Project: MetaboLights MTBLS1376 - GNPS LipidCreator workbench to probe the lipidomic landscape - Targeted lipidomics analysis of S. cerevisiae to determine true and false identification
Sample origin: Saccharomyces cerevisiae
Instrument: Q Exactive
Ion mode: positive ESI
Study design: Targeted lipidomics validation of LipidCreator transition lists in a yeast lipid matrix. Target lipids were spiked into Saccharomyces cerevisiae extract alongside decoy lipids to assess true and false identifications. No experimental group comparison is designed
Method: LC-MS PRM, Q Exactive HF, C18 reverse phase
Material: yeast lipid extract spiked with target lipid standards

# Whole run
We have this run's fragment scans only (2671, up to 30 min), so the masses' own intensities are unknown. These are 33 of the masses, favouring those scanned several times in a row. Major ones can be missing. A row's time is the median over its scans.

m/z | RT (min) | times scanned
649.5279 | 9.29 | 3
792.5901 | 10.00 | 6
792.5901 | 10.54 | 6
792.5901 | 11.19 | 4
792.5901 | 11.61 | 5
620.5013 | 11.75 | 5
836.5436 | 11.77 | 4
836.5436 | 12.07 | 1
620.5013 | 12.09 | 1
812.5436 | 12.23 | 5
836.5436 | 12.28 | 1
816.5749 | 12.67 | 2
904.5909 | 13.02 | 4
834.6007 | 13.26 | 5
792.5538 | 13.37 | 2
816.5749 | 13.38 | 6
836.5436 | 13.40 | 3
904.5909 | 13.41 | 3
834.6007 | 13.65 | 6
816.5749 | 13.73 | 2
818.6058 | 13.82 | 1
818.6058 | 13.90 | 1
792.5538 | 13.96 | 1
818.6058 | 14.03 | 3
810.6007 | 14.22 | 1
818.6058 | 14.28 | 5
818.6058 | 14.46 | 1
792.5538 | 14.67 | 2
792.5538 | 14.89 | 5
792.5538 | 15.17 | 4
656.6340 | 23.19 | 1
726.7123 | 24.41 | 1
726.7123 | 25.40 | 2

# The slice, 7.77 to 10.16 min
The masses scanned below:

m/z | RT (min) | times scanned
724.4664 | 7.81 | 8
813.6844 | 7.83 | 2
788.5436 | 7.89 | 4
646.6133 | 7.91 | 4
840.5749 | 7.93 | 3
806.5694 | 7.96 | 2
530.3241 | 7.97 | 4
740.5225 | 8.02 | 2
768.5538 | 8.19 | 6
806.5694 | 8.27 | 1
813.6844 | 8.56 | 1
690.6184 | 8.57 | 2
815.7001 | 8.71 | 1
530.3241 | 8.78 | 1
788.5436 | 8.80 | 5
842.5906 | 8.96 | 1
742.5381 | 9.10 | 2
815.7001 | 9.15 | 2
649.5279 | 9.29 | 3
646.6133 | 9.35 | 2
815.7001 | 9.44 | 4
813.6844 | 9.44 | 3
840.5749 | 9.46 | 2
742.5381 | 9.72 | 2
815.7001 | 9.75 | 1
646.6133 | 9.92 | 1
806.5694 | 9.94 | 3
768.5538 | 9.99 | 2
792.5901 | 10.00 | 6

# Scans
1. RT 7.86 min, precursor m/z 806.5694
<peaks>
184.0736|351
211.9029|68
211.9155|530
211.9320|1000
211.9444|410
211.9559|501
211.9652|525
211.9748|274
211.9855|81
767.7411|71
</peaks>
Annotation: Composition C46H81NO8P+; not identified further. A better scan would help confirm this. Much of the strong signal is not assigned to this ion.

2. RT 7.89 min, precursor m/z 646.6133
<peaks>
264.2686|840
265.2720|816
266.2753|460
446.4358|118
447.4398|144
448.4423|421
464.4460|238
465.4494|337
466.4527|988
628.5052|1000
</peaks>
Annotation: ceramide; Cer 18:1;O2/24:2; C42H79NO3; [M+H]+.
Annotated peaks:
- m/z 464.4460 C30H58NO2+
- m/z 446.4358 C30H56NO+
- m/z 264.2686 C18H34N+

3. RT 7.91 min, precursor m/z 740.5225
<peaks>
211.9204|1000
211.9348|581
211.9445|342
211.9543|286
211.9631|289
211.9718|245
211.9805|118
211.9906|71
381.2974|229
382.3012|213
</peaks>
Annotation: Best ion formula, uncertain: C41H75NO8P+. A better scan would help confirm this. Much of the strong signal is not assigned to this ion.

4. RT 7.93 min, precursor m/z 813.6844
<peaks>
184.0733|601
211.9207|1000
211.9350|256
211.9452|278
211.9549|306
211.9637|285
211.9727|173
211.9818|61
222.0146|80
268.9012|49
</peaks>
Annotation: Level 3: SM 42:2;O2 | C47H93N2O6P | [M+H]+.
Annotated peaks:
- m/z 184.0733 C5H15NO4P+

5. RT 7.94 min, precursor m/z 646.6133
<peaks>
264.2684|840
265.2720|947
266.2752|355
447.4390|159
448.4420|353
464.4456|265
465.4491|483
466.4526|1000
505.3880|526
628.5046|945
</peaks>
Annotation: ceramide; Cer 18:1;O2/24:2; C42H79NO3; [M+H]+.
Annotated peaks:
- m/z 464.4456 C30H58NO2+
- m/z 264.2684 C18H34N+

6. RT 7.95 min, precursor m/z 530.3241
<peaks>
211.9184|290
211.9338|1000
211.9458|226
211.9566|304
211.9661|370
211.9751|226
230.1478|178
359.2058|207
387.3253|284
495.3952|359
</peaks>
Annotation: Unassigned.

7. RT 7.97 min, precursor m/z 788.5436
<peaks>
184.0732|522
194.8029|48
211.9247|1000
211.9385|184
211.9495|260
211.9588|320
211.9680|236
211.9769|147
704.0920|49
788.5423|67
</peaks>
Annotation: Best ion formula, uncertain: C42H79NO10P+. A better scan would help confirm this. Much of the strong signal is not assigned to this ion.

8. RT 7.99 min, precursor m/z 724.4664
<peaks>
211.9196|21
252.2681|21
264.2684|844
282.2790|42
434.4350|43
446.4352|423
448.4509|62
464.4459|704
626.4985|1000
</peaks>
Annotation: Likely the lipid SHexCer 30:1;O2 (C36H69NO11S, [M+H]+).
Annotated peaks:
- m/z 626.4985 C36H68NO7+ loss of H2O4S
- m/z 464.4459 C30H58NO2+
- m/z 448.4509 C30H58NO+
- m/z 446.4352 C30H56NO+
- m/z 434.4350 C29H56NO+
- m/z 282.2790 C18H36NO+
- m/z 264.2684 C18H34N+

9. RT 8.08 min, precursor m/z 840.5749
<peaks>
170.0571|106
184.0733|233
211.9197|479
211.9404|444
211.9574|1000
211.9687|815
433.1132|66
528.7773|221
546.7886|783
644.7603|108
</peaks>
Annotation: Best ion formula, uncertain: C46H83NO10P+. A better scan would help confirm this.

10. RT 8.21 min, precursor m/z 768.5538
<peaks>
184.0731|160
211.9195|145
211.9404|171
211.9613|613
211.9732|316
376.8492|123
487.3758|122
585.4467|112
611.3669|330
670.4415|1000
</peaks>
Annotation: Best ion formula, uncertain: C43H79NO8P+.

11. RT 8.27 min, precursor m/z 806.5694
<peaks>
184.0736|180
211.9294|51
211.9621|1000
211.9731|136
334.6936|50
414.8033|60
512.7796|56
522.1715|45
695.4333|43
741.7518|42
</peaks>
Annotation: Best ion formula, uncertain: C46H81NO8P+. A better scan would help confirm this. Much of the strong signal is not assigned to this ion.

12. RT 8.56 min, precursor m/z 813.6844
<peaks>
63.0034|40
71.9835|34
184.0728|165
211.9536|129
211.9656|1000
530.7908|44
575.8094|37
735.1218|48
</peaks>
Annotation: Best ion formula, uncertain: C47H94N2O6P+. A better scan would help confirm this. Much of the strong signal is not assigned to this ion.

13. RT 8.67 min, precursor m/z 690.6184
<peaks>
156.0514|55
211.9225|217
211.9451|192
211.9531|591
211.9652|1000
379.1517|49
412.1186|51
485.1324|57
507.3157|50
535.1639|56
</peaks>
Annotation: Reads as inorganic or metal-containing ion. A better scan would help confirm this.

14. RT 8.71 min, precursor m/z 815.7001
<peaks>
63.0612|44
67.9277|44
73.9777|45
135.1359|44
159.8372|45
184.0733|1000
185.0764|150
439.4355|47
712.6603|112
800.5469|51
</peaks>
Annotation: sphingomyelin; SM 42:1;O2; C47H95N2O6P; [M+H]+.
Annotated peaks:
- m/z 712.6603 C47H86NO3+
- m/z 184.0733 C5H15NO4P+

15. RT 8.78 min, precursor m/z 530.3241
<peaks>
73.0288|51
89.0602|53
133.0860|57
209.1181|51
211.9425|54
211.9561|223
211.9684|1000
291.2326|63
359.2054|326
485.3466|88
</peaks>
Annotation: By mass alone: 133.0860 C6H13O3+, 89.0602 C4H9O2+, 73.0288 C3H5O2+.

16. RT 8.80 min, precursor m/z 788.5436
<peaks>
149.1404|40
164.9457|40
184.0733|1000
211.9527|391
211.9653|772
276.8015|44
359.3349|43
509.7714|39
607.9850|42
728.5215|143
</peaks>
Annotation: Composition C42H79NO10P+; not identified further.

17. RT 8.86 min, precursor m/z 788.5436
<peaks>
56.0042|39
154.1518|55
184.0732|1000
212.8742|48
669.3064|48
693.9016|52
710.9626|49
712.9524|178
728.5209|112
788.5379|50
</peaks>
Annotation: Ion C42H79NO10P+, likely [M+H]+ of C42H78NO10P; structure open. Likely class: Glycerophospholipids.
Annotated peaks:
- m/z 788.5379 C42H79NO10P+ (precursor)
- m/z 184.0732 C5H15NO4P+

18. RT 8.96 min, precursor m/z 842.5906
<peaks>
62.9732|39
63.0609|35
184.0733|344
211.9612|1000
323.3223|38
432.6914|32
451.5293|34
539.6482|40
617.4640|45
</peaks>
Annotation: Best ion formula, uncertain: C46H85NO10P+.

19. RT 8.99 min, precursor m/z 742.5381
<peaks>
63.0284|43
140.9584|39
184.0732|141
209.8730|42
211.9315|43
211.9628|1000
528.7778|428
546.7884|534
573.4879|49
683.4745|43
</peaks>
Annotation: Best ion formula, uncertain: C41H77NO8P+. A better scan would help confirm this. Much of the strong signal is not assigned to this ion.

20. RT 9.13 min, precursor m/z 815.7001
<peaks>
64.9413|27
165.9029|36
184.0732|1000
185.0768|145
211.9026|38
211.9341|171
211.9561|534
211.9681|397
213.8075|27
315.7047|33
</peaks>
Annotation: sphingomyelin; SM 42:1;O2; C47H95N2O6P; [M+H]+.
Annotated peaks:
- m/z 184.0732 C5H15NO4P+

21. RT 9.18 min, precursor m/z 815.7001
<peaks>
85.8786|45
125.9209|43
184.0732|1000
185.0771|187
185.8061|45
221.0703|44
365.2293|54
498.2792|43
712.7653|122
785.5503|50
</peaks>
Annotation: Fragments are those of a sphingomyelin. Mass fits SM 42:1;O2, C47H95N2O6P, as [M+H]+. Only the total of carbons and double bonds is known.
Annotated peaks:
- m/z 184.0732 C5H15NO4P+

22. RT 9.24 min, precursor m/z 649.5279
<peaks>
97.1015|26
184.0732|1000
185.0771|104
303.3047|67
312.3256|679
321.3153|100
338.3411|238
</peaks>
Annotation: Fragments are those of a sphingomyelin. Mass fits SM 30:0;O2, C35H73N2O6P, as [M+H]+. Sum composition; the individual chains are not resolved.
Annotated peaks:
- m/z 338.3411 C22H44NO+
- m/z 321.3153 C22H41O+
- m/z 312.3256 C20H42NO+
- m/z 303.3047 C22H39+
- m/z 184.0732 C5H15NO4P+

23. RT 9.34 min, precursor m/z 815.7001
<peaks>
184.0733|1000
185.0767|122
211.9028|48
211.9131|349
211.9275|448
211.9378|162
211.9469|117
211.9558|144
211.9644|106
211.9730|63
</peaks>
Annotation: sphingomyelin; SM 42:1;O2; C47H95N2O6P; [M+H]+. Sum composition; the individual chains are not resolved.
Annotated peaks:
- m/z 184.0733 C5H15NO4P+

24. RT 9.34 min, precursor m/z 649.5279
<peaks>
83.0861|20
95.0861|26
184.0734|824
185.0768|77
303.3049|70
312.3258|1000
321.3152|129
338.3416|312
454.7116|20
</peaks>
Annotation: sphingomyelin; SM 30:0;O2; C35H73N2O6P; [M+H]+.
Annotated peaks:
- m/z 338.3416 C22H44NO+
- m/z 321.3152 C22H41O+
- m/z 312.3258 C20H42NO+
- m/z 303.3049 C22H39+
- m/z 184.0734 C5H15NO4P+

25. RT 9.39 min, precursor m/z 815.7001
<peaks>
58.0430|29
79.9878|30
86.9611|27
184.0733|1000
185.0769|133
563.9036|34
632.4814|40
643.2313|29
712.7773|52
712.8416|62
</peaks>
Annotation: SM 42:1;O2, C47H95N2O6P, [M+H]+; sphingomyelin by its class-specific fragments.
Annotated peaks:
- m/z 184.0733 C5H15NO4P+

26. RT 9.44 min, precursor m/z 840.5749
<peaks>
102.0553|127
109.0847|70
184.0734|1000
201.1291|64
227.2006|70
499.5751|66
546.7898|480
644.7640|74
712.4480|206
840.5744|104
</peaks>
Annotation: Best ion formula, uncertain: C46H83NO10P+.
Annotated peaks:
- m/z 840.5744 C46H83NO10P+ (precursor)
- m/z 227.2006 C14H27O2+
- m/z 184.0734 C5H15NO4P+
- m/z 102.0553 C4H8NO2+

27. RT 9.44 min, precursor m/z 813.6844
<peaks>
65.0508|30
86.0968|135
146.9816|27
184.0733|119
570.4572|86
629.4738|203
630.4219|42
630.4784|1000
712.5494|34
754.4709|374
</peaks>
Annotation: Best ion formula, uncertain: C47H94N2O6P+.

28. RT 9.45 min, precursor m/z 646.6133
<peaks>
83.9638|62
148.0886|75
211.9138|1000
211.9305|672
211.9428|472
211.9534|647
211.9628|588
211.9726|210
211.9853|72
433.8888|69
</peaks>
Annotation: Reads as inorganic or metal-containing ion.

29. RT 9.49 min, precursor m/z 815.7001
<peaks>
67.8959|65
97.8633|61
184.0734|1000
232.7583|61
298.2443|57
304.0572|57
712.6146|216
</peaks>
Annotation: SM 42:1;O2, C47H95N2O6P, [M+H]+; sphingomyelin by its class-specific fragments. Sum composition; the individual chains are not resolved.
Annotated peaks:
- m/z 184.0734 C5H15NO4P+

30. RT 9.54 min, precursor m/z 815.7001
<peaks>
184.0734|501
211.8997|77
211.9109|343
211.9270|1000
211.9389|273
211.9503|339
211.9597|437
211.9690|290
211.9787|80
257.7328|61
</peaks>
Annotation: Fragments are those of a sphingomyelin. Mass fits SM 42:1;O2, C47H95N2O6P, as [M+H]+.
Annotated peaks:
- m/z 184.0734 C5H15NO4P+

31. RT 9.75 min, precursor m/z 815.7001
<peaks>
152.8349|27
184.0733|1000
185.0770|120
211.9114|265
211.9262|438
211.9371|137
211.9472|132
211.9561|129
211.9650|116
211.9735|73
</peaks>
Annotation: Lipid: SM 42:1;O2 (C47H95N2O6P, [M+H]+).
Annotated peaks:
- m/z 184.0733 C5H15NO4P+

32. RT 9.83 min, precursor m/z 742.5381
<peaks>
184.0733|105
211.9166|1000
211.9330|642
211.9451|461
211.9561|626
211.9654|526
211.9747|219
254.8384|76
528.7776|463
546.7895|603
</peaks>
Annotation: Best ion formula, uncertain: C41H77NO8P+. A better scan would help confirm this. Much of the strong signal is not assigned to this ion.

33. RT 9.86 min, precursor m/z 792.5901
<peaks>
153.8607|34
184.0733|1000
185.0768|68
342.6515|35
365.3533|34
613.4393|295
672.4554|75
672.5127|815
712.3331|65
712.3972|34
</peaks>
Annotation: Lipid: PC O-38:6 (C46H82NO7P, [M+H]+). Only the total of carbons and double bonds is known.
Annotated peaks:
- m/z 672.5127 C41H71NO4P+
- m/z 184.0733 C5H15NO4P+

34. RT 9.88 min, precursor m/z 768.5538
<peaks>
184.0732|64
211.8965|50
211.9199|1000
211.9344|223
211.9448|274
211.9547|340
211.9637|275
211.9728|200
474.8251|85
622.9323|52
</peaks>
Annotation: Best ion formula, uncertain: C43H79NO8P+. Much of the strong signal is not assigned to this ion.

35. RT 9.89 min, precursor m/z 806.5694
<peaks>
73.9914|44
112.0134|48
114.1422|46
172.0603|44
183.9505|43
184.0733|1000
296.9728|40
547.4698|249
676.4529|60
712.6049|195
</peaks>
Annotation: PC 38:6, C46H80NO8P, [M+H]+; phosphatidylcholine by its class-specific fragments.
Annotated peaks:
- m/z 184.0733 C5H15NO4P+
- m/z 172.0603 C7H10NO4+

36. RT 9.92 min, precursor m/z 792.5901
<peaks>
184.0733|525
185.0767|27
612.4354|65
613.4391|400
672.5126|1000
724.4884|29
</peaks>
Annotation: Level 3: PC O-38:6 | C46H82NO7P | [M+H]+.
Annotated peaks:
- m/z 672.5126 C41H71NO4P+
- m/z 184.0733 C5H15NO4P+

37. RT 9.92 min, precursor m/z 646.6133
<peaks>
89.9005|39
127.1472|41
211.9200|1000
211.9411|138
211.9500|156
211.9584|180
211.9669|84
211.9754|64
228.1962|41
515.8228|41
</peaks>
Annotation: Reads as inorganic or metal-containing ion.

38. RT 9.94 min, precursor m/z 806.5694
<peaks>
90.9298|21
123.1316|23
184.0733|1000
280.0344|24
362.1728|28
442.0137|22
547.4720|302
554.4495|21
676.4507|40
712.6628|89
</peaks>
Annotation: PC 38:6, C46H80NO8P, [M+H]+; phosphatidylcholine by its class-specific fragments.
Annotated peaks:
- m/z 547.4720 C35H63O4+
- m/z 184.0733 C5H15NO4P+

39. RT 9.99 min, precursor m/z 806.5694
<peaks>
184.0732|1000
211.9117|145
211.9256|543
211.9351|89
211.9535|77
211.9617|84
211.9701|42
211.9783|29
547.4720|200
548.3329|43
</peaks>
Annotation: Lipid: PC 38:6 (C46H80NO8P, [M+H]+).
Annotated peaks:
- m/z 547.4720 C35H63O4+
- m/z 184.0732 C5H15NO4P+

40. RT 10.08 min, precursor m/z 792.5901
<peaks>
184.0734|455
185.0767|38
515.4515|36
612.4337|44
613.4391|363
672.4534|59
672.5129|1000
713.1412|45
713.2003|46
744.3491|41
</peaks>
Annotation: Ion C46H83NO7P+, likely [M+H]+ of C46H82NO7P; structure open. Likely class: Glycerophospholipids.
Annotated peaks:
- m/z 672.5129 C41H71NO4P+
- m/z 184.0734 C5H15NO4P+

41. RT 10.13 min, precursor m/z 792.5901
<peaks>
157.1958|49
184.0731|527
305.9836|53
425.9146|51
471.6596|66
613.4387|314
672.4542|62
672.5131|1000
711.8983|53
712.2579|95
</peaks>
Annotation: [M+H]+ of PC O-38:6, C46H82NO7P (rule-based lipid annotation).
Annotated peaks:
- m/z 672.5131 C41H71NO4P+
- m/z 184.0731 C5H15NO4P+
- m/z 157.1958 C11H25+

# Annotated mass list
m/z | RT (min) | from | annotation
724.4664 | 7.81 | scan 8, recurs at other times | likely SHexCer 30:1;O2, C36H69NO11S [M+H]+ (perhaps background, or a peak's tail)
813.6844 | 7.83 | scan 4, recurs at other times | SM 42:2;O2, C47H93N2O6P [M+H]+ (perhaps background, or a peak's tail)
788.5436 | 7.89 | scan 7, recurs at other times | tentatively C42H79NO10P+ (the spectrum may be mixed) (perhaps background, or a peak's tail)
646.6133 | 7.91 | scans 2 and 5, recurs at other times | Cer 18:1;O2/24:2, C42H79NO3 [M+H]+ (perhaps background, or a peak's tail)
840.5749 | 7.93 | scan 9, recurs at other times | tentatively C46H83NO10P+ (perhaps background, or a peak's tail)
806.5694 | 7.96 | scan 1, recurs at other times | probably C46H81NO8P+ (the spectrum may be mixed) (perhaps background, or a peak's tail)
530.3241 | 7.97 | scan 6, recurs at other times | not assigned (perhaps background, or a peak's tail)
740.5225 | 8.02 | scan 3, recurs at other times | tentatively C41H75NO8P+ (the spectrum may be mixed) (perhaps background, or a peak's tail)
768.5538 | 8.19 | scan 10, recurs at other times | tentatively C43H79NO8P+ (perhaps background, or a peak's tail)
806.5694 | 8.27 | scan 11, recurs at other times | tentatively C46H81NO8P+ (the spectrum may be mixed) (perhaps background, or a peak's tail)
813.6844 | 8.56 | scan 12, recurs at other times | tentatively C47H94N2O6P+ (the spectrum may be mixed) (perhaps background, or a peak's tail)
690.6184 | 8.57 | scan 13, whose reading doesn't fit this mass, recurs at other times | not assigned (perhaps background, or a peak's tail)
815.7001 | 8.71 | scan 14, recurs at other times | SM 42:1;O2, C47H95N2O6P [M+H]+ (perhaps background, or a peak's tail)
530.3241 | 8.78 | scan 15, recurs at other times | not assigned (perhaps background, or a peak's tail)
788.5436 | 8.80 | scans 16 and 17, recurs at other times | probably C42H78NO10P [M+H]+ (perhaps background, or a peak's tail)
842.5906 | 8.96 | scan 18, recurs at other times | tentatively C46H85NO10P+ (perhaps background, or a peak's tail)
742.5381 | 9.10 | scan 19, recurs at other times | tentatively C41H77NO8P+ (the spectrum may be mixed) (perhaps background, or a peak's tail)
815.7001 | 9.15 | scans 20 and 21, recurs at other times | SM 42:1;O2, C47H95N2O6P [M+H]+ (perhaps background, or a peak's tail)
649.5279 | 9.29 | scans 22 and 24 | SM 30:0;O2, C35H73N2O6P [M+H]+
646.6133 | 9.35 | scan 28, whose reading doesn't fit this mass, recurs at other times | not assigned (perhaps background, or a peak's tail)
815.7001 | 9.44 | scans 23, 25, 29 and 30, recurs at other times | SM 42:1;O2, C47H95N2O6P [M+H]+ (perhaps background, or a peak's tail)
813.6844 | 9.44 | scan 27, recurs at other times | tentatively C47H94N2O6P+ (perhaps background, or a peak's tail)
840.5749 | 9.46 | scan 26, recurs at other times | tentatively C46H83NO10P+ (perhaps background, or a peak's tail)
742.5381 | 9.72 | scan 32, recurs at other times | tentatively C41H77NO8P+ (the spectrum may be mixed) (perhaps background, or a peak's tail)
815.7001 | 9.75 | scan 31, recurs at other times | SM 42:1;O2, C47H95N2O6P [M+H]+ (perhaps background, or a peak's tail)
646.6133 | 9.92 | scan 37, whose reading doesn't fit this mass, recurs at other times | not assigned (perhaps background, or a peak's tail)
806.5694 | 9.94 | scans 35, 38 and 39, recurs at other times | PC 38:6, C46H80NO8P [M+H]+ (perhaps background, or a peak's tail)
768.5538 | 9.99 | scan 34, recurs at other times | tentatively C43H79NO8P+ (the spectrum may be mixed) (perhaps background, or a peak's tail)
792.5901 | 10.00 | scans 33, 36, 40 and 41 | PC O-38:6, C46H82NO7P [M+H]+